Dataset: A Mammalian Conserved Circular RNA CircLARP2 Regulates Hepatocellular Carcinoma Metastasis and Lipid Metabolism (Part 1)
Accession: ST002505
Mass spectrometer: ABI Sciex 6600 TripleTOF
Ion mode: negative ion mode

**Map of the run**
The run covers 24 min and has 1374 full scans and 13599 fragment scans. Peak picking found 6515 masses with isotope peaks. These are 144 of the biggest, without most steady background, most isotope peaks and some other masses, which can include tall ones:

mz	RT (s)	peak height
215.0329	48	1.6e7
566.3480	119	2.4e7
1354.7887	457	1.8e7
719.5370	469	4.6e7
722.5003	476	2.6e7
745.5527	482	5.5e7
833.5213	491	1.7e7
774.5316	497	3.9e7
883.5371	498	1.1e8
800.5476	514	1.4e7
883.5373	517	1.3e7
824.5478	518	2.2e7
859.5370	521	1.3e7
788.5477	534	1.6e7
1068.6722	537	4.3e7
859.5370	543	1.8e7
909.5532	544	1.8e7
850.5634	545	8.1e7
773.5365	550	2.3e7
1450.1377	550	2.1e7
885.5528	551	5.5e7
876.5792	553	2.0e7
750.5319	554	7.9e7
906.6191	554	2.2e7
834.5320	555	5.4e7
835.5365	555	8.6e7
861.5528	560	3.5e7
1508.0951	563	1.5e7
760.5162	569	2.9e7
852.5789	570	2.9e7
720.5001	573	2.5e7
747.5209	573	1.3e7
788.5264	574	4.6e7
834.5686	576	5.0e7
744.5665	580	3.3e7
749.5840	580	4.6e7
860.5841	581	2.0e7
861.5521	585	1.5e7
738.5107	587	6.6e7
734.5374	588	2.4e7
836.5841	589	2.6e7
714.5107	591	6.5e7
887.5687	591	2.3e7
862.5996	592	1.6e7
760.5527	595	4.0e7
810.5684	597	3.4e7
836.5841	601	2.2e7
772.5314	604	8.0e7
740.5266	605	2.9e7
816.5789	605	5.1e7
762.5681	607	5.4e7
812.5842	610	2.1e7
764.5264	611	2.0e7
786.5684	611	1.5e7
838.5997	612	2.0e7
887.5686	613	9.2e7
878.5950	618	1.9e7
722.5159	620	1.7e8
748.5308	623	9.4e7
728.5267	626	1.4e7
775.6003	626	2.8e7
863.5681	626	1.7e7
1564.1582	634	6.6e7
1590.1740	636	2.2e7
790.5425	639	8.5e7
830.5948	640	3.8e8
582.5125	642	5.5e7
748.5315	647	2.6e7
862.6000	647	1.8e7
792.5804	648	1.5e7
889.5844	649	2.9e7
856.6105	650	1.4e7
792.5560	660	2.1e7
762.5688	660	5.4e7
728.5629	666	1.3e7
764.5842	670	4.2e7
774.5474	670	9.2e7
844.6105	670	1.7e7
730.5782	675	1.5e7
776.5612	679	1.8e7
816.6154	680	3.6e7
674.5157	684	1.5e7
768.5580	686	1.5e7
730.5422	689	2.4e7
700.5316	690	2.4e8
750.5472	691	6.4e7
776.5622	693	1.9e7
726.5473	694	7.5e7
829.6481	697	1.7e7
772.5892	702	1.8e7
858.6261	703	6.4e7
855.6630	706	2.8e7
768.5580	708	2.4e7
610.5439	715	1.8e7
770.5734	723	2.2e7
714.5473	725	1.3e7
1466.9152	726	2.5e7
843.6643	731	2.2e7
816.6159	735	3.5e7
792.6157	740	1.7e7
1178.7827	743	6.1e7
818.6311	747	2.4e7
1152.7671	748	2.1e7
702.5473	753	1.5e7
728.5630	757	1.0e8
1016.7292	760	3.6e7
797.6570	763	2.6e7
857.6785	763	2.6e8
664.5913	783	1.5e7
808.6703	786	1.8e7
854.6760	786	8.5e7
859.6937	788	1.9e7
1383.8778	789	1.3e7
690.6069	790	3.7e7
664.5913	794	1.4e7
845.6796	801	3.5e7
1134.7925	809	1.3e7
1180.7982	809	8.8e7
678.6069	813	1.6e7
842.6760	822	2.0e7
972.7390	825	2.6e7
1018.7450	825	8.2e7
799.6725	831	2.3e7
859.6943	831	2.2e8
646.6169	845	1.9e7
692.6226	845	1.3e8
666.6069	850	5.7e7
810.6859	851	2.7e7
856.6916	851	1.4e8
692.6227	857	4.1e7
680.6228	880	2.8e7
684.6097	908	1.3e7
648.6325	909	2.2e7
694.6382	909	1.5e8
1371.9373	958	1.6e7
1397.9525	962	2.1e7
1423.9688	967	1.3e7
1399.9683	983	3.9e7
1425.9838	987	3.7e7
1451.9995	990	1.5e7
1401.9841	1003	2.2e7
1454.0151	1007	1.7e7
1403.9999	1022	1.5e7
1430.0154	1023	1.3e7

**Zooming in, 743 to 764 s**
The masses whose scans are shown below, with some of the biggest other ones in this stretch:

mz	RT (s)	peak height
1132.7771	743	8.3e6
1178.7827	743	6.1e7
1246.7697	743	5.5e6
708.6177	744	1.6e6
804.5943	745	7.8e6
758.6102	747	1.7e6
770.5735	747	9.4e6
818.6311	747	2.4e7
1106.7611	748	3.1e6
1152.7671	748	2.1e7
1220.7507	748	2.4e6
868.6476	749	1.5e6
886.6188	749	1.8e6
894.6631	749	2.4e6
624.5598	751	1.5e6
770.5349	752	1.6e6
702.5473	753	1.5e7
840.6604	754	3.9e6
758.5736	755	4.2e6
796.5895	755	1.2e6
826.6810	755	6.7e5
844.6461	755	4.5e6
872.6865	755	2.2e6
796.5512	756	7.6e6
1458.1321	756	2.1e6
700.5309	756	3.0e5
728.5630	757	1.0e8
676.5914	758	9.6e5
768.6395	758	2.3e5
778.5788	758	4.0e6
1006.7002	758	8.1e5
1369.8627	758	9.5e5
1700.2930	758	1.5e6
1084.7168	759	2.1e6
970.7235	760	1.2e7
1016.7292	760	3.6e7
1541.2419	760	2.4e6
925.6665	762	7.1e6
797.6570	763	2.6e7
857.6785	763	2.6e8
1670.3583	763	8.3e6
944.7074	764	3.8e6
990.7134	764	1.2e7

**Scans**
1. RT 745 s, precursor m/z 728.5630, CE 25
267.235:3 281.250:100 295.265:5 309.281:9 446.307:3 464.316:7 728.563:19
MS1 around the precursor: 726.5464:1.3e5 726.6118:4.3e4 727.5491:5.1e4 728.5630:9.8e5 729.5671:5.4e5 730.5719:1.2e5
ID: The ion is C41H79NO7P-. Likely class: Glycerophospholipids.
Fragment ions:
281.250 C18H33O2-
295.265 C19H35O2-
309.281 C20H37O2-
464.316 C23H47NO6P-
728.563 C41H79NO7P- (precursor)

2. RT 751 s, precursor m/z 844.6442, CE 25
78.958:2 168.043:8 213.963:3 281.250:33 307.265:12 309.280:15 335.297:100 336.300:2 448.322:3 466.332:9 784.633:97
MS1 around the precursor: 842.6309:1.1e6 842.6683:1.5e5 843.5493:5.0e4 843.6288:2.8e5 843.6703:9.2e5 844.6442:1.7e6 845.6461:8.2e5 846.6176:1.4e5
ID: A weak lead: PC O-38:2, C46H90NO7P, [M+HCOO]-.
Fragment ions:
168.043 C4H11NO4P-
281.250 C18H33O2-
307.265 C20H35O2-
309.280 C20H37O2-
335.297 C22H39O2-
466.332 C23H49NO6P-

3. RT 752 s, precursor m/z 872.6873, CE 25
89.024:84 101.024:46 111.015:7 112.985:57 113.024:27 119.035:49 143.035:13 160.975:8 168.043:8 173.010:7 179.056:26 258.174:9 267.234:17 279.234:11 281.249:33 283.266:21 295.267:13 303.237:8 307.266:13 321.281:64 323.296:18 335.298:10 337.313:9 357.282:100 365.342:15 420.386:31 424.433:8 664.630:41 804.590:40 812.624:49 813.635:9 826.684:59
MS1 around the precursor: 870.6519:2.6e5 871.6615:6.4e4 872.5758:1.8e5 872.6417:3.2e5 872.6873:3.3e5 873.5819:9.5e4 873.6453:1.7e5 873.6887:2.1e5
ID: Ion formula probably C49H94NO11-. The spectrum may be mixed.

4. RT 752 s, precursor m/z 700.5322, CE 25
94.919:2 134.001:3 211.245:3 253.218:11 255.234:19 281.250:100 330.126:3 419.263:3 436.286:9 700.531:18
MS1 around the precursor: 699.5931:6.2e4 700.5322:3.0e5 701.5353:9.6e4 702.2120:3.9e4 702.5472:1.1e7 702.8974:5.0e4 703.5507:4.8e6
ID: Ion C39H75NO7P-, likely [M-H]- of C39H76NO7P; structure open. Likely class: Glycerophospholipids.
Fragment ions:
253.218 C16H29O2-
255.234 C16H31O2-
281.250 C18H33O2-
436.286 C21H43NO6P-
700.531 C39H75NO7P- (precursor)

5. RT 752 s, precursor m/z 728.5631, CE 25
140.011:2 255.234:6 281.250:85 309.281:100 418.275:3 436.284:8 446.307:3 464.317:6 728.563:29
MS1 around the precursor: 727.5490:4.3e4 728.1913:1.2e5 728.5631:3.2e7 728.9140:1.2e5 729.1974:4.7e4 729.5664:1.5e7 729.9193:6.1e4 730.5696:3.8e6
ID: The ion is C41H79NO7P-. Likely class: Glycerophospholipids.
Fragment ions:
255.234 C16H31O2-
281.250 C18H33O2-
309.281 C20H37O2-
436.284 C21H43NO6P-
464.317 C23H47NO6P-
728.563 C41H79NO7P- (precursor)

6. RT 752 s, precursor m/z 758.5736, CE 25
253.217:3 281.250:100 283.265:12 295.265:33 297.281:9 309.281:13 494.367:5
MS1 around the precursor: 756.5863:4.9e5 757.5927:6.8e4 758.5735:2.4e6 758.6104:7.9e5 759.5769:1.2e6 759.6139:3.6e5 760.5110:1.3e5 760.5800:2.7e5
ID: Level 3: PE 37:1 | C42H82NO8P | [M-H]-.
Fragment ions:
281.250 C18H33O2-
283.265 C18H35O2-
295.265 C19H35O2-
297.281 C19H37O2-
309.281 C20H37O2-

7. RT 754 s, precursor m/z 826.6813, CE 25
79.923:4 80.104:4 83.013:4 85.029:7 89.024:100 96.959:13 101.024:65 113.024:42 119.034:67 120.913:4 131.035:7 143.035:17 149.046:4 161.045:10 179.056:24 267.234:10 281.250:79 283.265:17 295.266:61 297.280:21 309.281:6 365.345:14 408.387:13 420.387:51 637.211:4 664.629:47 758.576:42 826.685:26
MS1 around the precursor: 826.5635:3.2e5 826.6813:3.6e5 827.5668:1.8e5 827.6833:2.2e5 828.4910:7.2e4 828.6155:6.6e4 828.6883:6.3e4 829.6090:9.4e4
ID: The ion is C48H92NO9-.
Fragment ions:
119.034 C4H7O4-
131.035 C5H7O4-
143.035 C6H7O4-
149.046 C5H9O5-
161.045 C6H9O5-
179.056 C6H11O6-
267.234 C17H31O2-
281.250 C18H33O2-
283.265 C18H35O2-
295.266 C19H35O2-
297.280 C19H37O2-
309.281 C20H37O2-
408.387 C26H50NO2-
420.387 C27H50NO2-
664.629 C42H82NO4- loss of C6H10O5
826.685 C48H92NO9- (precursor)

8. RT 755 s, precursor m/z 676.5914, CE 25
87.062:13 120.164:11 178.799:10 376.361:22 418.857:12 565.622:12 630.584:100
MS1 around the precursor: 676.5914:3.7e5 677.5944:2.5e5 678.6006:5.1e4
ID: Ion formula probably C42H78NO5-.
Fragment ions:
376.361 C25H46NO-
630.584 C41H76NO3- loss of CH2O2

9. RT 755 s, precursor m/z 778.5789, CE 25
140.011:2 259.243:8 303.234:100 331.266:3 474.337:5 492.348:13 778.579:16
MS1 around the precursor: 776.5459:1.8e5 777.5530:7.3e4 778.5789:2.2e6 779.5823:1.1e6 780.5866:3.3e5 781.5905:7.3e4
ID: Ion C45H81NO7P-, likely [M-H]- of C45H82NO7P; structure open. Likely class: Glycerophospholipids.
Fragment ions:
259.243 C19H31-
303.234 C20H31O2-
474.337 C25H49NO5P-
492.348 C25H51NO6P-
778.579 C45H81NO7P- (precursor)

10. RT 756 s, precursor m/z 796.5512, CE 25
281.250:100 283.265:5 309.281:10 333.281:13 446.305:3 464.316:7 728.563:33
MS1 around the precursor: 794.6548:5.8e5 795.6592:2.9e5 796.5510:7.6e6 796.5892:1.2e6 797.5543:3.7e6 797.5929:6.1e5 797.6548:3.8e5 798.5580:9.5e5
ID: Comes out with scan 1, and the two masses fit one molecule, C41H80NO7P, as [M-H]- there and [M-H+HCOONa]- here. Likely the lipid PE O-36:2 (C41H80NO7P, [M-H+HCOONa]-). This ion alone may not settle the call.
Fragment ions:
281.250 C18H33O2-
283.265 C18H35O2-
309.281 C20H37O2-
333.281 C22H37O2-
464.316 C23H47NO6P-
728.563 C41H79NO7P- loss of CHNaO2

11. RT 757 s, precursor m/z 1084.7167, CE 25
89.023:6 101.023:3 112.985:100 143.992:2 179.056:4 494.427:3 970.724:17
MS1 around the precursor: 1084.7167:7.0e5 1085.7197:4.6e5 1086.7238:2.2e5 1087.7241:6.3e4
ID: Ion formula probably C56H103NNaO17-. This ion alone may not settle the call.

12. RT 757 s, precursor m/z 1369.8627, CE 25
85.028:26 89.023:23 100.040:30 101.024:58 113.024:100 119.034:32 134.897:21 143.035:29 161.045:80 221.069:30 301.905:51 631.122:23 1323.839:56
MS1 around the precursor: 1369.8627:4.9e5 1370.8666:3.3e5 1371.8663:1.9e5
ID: Ion formula probably C68H125N2O25-.

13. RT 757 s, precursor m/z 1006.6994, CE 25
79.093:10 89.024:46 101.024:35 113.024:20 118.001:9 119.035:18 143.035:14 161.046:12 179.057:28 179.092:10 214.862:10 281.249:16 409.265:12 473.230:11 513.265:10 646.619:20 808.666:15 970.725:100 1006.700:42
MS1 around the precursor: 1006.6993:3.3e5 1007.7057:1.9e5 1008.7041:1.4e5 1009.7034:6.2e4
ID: Ion C54H101ClNO13-, likely [M+Cl]- of C54H101NO13; structure open.
Fragment ions:
113.024 C5H5O3-
119.035 C4H7O4-
143.035 C6H7O4-
161.046 C6H9O5-
179.057 C6H11O6-
179.092 C7H15O5-
281.249 C18H33O2-
970.725 C54H100NO13- loss of HCl
1006.700 C54H101ClNO13- (precursor)

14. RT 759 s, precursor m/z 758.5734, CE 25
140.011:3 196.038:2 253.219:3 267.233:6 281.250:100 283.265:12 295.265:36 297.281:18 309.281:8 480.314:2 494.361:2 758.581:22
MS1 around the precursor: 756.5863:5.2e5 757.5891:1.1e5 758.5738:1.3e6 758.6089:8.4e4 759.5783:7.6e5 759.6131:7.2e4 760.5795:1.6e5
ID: PE 37:1, C42H82NO8P, [M-H]-; phosphatidylethanolamine by its class-specific fragments. Only the total of carbons and double bonds is known.
Fragment ions:
267.233 C17H31O2-
281.250 C18H33O2-
283.265 C18H35O2-
295.265 C19H35O2-
297.281 C19H37O2-
309.281 C20H37O2-
758.581 C42H81NO8P- (precursor)

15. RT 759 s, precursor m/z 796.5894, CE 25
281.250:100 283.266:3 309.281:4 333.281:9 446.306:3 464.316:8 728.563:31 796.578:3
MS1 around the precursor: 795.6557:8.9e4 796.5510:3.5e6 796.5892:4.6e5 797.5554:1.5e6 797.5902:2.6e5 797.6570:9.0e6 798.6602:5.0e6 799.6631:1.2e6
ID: Ion C45H83NO8P-, likely [M-H]- of C45H84NO8P; structure open. Likely class: Glycerophospholipids.
Fragment ions:
281.250 C18H33O2-
309.281 C20H37O2-
333.281 C22H37O2-
464.316 C23H47NO6P-
728.563 C41H79NO7P- loss of C4H4O

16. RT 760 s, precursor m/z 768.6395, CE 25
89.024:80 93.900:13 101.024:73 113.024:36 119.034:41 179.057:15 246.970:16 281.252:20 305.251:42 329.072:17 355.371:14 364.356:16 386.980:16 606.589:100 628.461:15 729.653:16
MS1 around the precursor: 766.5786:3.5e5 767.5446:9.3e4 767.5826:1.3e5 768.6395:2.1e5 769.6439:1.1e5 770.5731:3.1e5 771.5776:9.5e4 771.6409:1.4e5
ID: The ion is C45H86NO8-.

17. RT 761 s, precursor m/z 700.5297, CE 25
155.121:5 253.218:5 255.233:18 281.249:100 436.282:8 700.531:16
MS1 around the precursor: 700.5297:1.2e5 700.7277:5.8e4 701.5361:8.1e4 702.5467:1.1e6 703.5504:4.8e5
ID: Ion C39H75NO7P-, likely [M-H]- of C39H76NO7P; structure open. Likely class: Glycerophospholipids.
Fragment ions:
253.218 C16H29O2-
255.233 C16H31O2-
281.249 C18H33O2-
700.531 C39H75NO7P- (precursor)

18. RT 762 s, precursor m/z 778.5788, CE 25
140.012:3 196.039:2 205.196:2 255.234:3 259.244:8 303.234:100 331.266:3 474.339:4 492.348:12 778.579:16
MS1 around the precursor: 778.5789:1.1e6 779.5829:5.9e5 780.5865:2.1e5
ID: The ion is C45H81NO7P-. Likely class: Glycerophospholipids.
Fragment ions:
259.244 C19H31-
303.234 C20H31O2-
492.348 C25H51NO6P-
778.579 C45H81NO7P- (precursor)

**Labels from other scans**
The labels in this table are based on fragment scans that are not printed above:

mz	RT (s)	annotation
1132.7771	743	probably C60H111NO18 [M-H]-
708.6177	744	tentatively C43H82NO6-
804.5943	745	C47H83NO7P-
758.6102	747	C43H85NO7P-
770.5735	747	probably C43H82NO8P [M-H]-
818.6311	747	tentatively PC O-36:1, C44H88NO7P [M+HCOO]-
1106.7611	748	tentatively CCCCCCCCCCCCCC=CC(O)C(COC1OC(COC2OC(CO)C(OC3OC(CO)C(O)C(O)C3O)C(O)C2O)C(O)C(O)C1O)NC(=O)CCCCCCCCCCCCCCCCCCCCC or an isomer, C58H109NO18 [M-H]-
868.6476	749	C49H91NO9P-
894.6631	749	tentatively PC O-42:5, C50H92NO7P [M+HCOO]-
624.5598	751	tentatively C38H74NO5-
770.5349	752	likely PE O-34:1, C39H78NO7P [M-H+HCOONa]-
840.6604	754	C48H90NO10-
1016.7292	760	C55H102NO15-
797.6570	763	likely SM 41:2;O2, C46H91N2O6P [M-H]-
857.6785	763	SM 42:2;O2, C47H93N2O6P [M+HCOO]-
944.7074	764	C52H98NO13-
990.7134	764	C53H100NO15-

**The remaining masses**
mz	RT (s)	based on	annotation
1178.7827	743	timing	probably [M+HCOO]- of the molecule that gives 1132.7771 (C60H111NO18)
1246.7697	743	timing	probably [M+CF3COO]- of the molecule that gives 1132.7771 (C60H111NO18)
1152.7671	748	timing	probably [M+HCOO]- of the molecule that gives 1106.7611 (C58H109NO18)
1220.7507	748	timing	probably [M+CF3COO]- of the molecule that gives 1106.7611 (C58H109NO18)
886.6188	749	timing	probably [M+HCOO+HCOONa]- of the molecule that gives 818.6311 (tentatively PC O-36:1)
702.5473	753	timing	probably [M-H]- of the molecule that gives 770.5349 (likely PE O-34:1)
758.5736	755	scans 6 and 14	PE 37:1, C42H82NO8P [M-H]-
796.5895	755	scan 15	probably C45H84NO8P [M-H]-
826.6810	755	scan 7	C48H92NO9-
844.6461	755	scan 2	tentatively PC O-38:2, C46H90NO7P [M+HCOO]-
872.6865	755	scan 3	tentatively C49H94NO11- (the spectrum may be mixed)
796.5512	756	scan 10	likely PE O-36:2, C41H80NO7P [M-H+HCOONa]-
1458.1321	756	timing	probably [2M-H]- of the molecule that gives 796.5512 (likely PE O-36:2)
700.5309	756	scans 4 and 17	probably C39H76NO7P [M-H]-
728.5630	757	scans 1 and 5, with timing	probably [M-H]- of the molecule that gives 796.5512 (likely PE O-36:2)
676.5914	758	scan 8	tentatively C42H78NO5-
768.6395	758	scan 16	probably C45H86NO8-
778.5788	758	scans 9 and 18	probably C45H82NO7P [M-H]-
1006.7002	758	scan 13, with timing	probably [M+Cl]- of the molecule that gives 1016.7292 (C54H101NO13)
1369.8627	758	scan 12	tentatively C68H125N2O25-
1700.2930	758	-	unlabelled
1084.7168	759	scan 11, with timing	tentatively C56H103NNaO17-, though it may just be [M+CF3COO]- of the molecule that gives 1006.7002 (C54H101NO13)
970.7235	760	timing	probably [M-H]- of the molecule that gives 1016.7292 (C54H101NO13)
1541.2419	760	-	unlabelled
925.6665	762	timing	probably [M+HCOO+HCOONa]- of the molecule that gives 857.6785 (SM 42:2;O2)
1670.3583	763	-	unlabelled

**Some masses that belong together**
- At 743 s, 3 masses probably come from one molecule, C60H111NO18: 1132.7771 [M-H]-, 1178.7827 [M+HCOO]- and 1246.7697 [M+CF3COO]-.
- At 747 s, 2 masses probably come from one molecule, tentatively PC O-36:1 (C44H88NO7P): 818.6311 [M+HCOO]- and 886.6188 [M+HCOO+HCOONa]-.
- At 748 s, 3 masses probably come from one molecule, tentatively CCCCCCCCCCCCCC=CC(O)C(COC1OC(COC2OC(CO)C(OC3OC(CO)C(O)C(O)C3O)C(O)C2O)C(O)C(O)C1O)NC(=O)CCCCCCCCCCCCCCCCCCCCC or an isomer (C58H109NO18): 1106.7611 [M-H]-, 1152.7671 [M+HCOO]- and 1220.7507 [M+CF3COO]-.
- At 752 s, 2 masses probably come from one molecule, likely PE O-34:1 (C39H78NO7P): 770.5349 [M-H+HCOONa]- and 702.5473 [M-H]-.
- At 756 s, 3 masses probably come from one molecule, likely PE O-36:2 (C41H80NO7P): 796.5512 [M-H+HCOONa]-, 728.5630 [M-H]- and 1458.1321 [2M-H]-.
- At 760 s, 3 masses probably come from one molecule, C54H101NO13: 1016.7292 [M+HCOO]-, 970.7235 [M-H]- and 1006.7002 [M+Cl]-.
- At 763 s, 2 masses probably come from one molecule, SM 42:2;O2 (C47H93N2O6P): 857.6785 [M+HCOO]- and 925.6665 [M+HCOO+HCOONa]-.